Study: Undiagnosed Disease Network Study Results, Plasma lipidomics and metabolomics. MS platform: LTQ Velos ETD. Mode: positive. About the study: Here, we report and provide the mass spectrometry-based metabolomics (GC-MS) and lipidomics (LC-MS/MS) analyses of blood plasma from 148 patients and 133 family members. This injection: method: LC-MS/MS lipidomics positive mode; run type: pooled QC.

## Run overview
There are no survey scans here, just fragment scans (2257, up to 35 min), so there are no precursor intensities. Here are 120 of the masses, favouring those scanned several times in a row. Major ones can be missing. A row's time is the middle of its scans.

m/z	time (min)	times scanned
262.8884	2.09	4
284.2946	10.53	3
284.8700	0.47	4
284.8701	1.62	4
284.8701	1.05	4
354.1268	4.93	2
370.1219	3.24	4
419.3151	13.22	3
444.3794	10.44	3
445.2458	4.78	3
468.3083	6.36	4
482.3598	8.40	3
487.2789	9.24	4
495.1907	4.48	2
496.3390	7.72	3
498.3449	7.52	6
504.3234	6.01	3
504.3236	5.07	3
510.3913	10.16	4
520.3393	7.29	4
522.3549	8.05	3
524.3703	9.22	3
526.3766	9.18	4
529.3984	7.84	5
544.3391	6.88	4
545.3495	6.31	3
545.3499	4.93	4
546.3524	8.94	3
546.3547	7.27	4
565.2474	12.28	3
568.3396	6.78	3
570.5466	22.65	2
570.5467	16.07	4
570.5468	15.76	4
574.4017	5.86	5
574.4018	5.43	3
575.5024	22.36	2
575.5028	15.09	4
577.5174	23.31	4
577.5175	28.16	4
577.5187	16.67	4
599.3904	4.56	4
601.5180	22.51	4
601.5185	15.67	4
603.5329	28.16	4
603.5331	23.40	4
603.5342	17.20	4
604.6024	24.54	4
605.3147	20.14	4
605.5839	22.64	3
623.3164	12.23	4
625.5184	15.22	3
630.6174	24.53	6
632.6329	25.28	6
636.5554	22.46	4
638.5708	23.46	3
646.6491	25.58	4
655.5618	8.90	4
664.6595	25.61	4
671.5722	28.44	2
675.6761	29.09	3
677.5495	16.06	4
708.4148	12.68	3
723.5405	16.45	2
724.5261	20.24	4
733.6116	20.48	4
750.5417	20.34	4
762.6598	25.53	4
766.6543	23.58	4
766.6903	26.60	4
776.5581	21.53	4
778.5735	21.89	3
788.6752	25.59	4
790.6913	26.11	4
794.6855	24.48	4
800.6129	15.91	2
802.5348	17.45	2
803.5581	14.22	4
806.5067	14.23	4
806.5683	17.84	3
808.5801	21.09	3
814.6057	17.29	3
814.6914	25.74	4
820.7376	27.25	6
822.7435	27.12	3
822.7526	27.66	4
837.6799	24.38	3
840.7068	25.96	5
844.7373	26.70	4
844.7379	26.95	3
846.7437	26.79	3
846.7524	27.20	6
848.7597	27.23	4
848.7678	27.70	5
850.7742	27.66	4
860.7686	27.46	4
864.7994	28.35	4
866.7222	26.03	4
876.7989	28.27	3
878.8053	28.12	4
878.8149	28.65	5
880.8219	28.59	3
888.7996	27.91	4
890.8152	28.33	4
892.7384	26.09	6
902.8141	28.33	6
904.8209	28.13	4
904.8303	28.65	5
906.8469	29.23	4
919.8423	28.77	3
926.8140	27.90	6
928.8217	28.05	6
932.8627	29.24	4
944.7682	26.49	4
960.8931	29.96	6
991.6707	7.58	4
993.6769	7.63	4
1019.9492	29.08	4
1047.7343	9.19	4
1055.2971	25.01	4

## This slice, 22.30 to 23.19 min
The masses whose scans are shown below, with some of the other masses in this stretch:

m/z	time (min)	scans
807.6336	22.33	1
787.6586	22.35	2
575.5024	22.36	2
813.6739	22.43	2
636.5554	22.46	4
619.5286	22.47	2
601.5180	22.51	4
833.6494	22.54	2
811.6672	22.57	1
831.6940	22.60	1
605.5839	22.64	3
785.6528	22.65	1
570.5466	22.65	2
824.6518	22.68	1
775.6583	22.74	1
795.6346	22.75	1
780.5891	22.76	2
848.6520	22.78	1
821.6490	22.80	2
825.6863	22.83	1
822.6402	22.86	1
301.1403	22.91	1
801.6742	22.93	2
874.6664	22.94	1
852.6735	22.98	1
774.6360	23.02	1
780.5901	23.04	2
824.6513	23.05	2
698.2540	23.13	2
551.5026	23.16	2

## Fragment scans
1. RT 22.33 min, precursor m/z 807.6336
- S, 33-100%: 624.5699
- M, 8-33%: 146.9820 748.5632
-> Tentatively the lipid SM 40:2;O2 (C45H89N2O6P, [M+Na]+). Confidence 0.51.
Peaks:
146.9820 = C2H5NaO4P+
748.5632 = C42H80NNaO6P+ loss of C3H9N

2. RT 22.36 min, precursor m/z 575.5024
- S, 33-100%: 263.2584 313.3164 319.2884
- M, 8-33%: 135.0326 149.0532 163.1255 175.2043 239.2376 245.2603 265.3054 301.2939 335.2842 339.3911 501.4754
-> The ion is C37H67O4+. A better scan would help confirm this. Much of the strong signal is not assigned to this ion.

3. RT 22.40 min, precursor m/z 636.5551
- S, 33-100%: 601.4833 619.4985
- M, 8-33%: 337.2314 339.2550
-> Best ion formula, uncertain: C39H74NO5+. Much of the strong signal is not assigned to this ion.

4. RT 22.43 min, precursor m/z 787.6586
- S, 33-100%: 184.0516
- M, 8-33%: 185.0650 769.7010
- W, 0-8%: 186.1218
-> Tentatively the lipid SM 40:2;O2 (C45H89N2O6P, [M+H]+). The selected precursor is its M+2 isotope peak. Confidence 0.53.

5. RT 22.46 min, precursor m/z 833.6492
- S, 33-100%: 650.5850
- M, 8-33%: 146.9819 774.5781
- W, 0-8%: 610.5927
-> Ion C47H91N2NaO6P+, likely [M+Na]+ of C47H91N2O6P; structure open. Confidence 0.82.
Peaks:
146.9819 = C2H5NaO4P+
774.5781 = C44H82NNaO6P+ loss of C3H9N

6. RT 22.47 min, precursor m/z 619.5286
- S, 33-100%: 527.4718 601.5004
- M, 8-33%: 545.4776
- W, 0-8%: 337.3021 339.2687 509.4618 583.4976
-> Best ion formula, uncertain: C39H71O5+. A better scan would help confirm this. Much of the strong signal is not assigned to this ion.

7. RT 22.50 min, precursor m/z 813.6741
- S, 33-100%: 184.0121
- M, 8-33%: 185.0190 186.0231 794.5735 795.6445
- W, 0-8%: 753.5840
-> Best ion formula, uncertain: C47H92N2O6P+. The selected precursor is its M+2 isotope peak.

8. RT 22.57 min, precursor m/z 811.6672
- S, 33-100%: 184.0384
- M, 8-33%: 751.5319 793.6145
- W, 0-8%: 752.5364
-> Elutes with scan 5, and the two masses fit one molecule, C47H91N2O6P, as [M+Na]+ there and [M+H]+ here. The ion is then C47H92N2O6P+.
Peaks:
184.0384 = C11H6NO2+

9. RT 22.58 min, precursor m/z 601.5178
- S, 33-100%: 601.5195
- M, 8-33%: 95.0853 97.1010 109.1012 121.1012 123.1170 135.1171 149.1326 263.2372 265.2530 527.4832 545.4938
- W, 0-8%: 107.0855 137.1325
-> Best ion formula, uncertain: C39H69O4+. Confidence 0.85.
Peaks:
95.0853 = C7H11+
97.1010 = C7H13+
107.0855 = C8H11+
109.1012 = C8H13+
121.1012 = C9H13+
123.1170 = C9H15+
135.1171 = C10H15+
137.1325 = C10H17+
149.1326 = C11H17+
263.2372 = C18H31O+
265.2530 = C18H33O+
527.4832 = C36H63O2+ loss of C3H6O2
545.4938 = C36H65O3+ loss of C3H4O
601.5195 = C39H69O4+ (precursor)

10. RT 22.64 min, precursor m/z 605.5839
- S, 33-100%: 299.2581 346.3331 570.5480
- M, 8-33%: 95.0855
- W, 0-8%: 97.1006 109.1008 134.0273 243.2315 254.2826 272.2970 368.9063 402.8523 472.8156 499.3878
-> Neutral losses: H2O + NH3 to 570.5480. Low-mass fragments fit 109.1008 C8H13+, 97.1006 C7H13+, 95.0855 C7H11+. No confident formula. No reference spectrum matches.

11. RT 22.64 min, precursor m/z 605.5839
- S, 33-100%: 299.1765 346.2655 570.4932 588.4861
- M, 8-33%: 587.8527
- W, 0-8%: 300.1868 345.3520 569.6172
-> Likely inorganic or metal-containing ion. A better scan would help confirm this. Confidence 0.78.

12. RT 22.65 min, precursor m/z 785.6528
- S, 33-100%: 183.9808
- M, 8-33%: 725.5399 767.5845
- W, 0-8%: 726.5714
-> Best ion formula, uncertain: C45H90N2O6P+.

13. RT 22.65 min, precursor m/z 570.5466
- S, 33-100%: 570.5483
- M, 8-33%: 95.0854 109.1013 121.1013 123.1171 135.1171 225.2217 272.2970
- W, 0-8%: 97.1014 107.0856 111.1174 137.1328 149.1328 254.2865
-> Best ion formula, uncertain: C35H72NO4+. A better scan would help confirm this. Confidence 0.74.
Peaks:
95.0854 = C7H11+
97.1014 = C7H13+
107.0856 = C8H11+
109.1013 = C8H13+
111.1174 = C8H15+
121.1013 = C9H13+
123.1171 = C9H15+
135.1171 = C10H15+
137.1328 = C10H17+
149.1328 = C11H17+
225.2217 = C15H29O+
570.5483 = C35H72NO4+ (precursor)

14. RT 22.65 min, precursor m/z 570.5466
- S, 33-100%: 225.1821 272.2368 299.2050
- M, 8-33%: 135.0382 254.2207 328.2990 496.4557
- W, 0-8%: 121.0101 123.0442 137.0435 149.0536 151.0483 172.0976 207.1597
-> Best ion formula, uncertain: C35H72NO4+. A better scan would help confirm this.

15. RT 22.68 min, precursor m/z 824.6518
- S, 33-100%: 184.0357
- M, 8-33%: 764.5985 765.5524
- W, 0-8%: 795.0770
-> The ion is C48H91NO7P+. A better scan would help confirm this.

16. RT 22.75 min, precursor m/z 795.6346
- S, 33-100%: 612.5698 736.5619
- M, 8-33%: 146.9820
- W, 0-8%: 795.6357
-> Ion C44H89N2NaO6P+, likely [M+Na]+ of C44H89N2O6P; structure open. Confidence 0.77.
Peaks:
146.9820 = C2H5NaO4P+
736.5619 = C41H80NNaO6P+ loss of C3H9N
795.6357 = C44H89N2NaO6P+ (precursor)

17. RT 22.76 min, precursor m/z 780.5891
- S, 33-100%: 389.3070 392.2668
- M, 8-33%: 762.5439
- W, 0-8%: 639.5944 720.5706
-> Best ion formula, uncertain: C45H83NO7P+. A better scan would help confirm this.

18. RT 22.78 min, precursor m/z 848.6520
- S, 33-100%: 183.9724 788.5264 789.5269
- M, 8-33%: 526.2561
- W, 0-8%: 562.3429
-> Best ion formula, uncertain: C50H91NO7P+. A better scan would help confirm this. Much of the strong signal is not assigned to this ion.

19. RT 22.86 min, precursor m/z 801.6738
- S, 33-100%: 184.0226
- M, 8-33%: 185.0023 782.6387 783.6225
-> Best ion formula, uncertain: C46H92N2O6P+. The selected precursor is its M+2 isotope peak.

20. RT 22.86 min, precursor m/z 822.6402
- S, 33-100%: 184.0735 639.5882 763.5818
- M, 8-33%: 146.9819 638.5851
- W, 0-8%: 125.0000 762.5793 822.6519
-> Tentatively the lipid PC O-40:5 (C48H88NO7P, [M+H]+). Confidence 0.56.
Peaks:
184.0735 = C5H15NO4P+
639.5882 = C47H75+
762.5793 = C45H81NO6P+ loss of C3H8O

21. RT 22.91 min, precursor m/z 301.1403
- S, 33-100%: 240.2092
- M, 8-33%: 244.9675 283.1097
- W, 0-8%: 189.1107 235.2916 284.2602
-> Best ion formula, uncertain: C16H22NaO4+. A better scan would help confirm this. Much of the strong signal is not assigned to this ion.

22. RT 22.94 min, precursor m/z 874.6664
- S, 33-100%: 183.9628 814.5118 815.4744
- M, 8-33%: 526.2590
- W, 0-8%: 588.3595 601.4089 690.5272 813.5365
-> Best ion formula, uncertain: C52H93NO7P+. A better scan would help confirm this. Much of the strong signal is not assigned to this ion.

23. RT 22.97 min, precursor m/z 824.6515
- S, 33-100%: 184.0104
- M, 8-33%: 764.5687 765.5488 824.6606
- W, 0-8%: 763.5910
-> Best ion formula, uncertain: C48H91NO7P+. A better scan would help confirm this. Much of the strong signal is not assigned to this ion.

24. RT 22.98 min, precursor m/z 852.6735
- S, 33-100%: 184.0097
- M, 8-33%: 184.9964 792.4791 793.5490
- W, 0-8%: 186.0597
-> Best ion formula, uncertain: C50H93NO7P+. The selected precursor is its M+2 isotope peak.

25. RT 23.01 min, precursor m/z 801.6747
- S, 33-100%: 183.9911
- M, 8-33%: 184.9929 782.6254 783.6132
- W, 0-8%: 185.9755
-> Tentatively the lipid SM 41:2;O2 (C46H91N2O6P, [M+H]+). The selected precursor is its M+2 isotope peak. Confidence 0.64.

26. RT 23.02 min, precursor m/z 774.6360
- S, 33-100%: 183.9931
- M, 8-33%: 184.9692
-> Best ion formula, uncertain: C44H89NO7P+. A better scan would help confirm this.

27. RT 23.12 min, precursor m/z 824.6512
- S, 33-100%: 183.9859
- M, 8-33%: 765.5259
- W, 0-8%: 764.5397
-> Best ion formula, uncertain: C48H91NO7P+. A better scan would help confirm this.

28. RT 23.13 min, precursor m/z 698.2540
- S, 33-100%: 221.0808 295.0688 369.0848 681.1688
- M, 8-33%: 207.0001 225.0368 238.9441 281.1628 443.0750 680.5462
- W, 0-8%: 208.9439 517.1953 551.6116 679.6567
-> Likely siloxane background ion. A better scan would help confirm this. Confidence 0.93.

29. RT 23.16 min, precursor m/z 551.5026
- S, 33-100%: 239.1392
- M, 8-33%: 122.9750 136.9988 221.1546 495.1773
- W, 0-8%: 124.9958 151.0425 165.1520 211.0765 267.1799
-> The ion is C35H67O4+. A better scan would help confirm this. Much of the strong signal is not assigned to this ion.

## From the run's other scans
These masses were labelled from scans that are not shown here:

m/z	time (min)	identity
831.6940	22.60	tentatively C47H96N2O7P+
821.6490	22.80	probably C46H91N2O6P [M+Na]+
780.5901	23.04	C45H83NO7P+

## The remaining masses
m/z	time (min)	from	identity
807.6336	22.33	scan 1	tentatively SM 40:2;O2, C45H89N2O6P [M+Na]+
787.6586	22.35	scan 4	perhaps an isotope peak of C45H90N2O6P+
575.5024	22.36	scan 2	probably C37H67O4+ (the spectrum may be mixed)
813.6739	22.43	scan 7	perhaps an isotope peak of C47H92N2O6P+
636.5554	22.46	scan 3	tentatively C39H74NO5+ (the spectrum may be mixed)
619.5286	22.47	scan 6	tentatively C39H71O5+ (the spectrum may be mixed)
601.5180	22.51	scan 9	tentatively C39H69O4+
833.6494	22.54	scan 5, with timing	probably [M+Na]+ of the molecule that gives 811.6672 (C47H91N2O6P)
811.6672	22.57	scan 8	probably C47H91N2O6P [M+H]+
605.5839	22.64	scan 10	not assigned
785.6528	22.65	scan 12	tentatively C45H90N2O6P+
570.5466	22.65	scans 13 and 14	tentatively C35H72NO4+
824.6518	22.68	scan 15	probably C48H91NO7P+
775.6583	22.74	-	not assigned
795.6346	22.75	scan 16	probably C44H89N2O6P [M+Na]+
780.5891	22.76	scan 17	tentatively C45H83NO7P+
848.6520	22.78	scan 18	tentatively C50H91NO7P+ (the spectrum may be mixed)
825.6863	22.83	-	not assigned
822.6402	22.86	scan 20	tentatively PC O-40:5, C48H88NO7P [M+H]+
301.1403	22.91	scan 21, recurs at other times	tentatively C16H22NaO4+ (the spectrum may be mixed) (perhaps background, or a peak's tail)
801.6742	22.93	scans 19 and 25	perhaps an isotope peak of C46H92N2O6P+
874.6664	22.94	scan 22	tentatively C52H93NO7P+ (the spectrum may be mixed)
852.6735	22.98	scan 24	perhaps an isotope peak of C50H93NO7P+
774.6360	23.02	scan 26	tentatively C44H89NO7P+
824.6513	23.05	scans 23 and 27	tentatively C48H91NO7P+ (the spectrum may be mixed)
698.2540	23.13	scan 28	probably a siloxane background ion
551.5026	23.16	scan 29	probably C35H67O4+ (the spectrum may be mixed)

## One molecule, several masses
- At 22.57 min, 2 masses probably come from one molecule, C47H91N2O6P: 811.6672 [M+H]+ and 833.6494 [M+Na]+.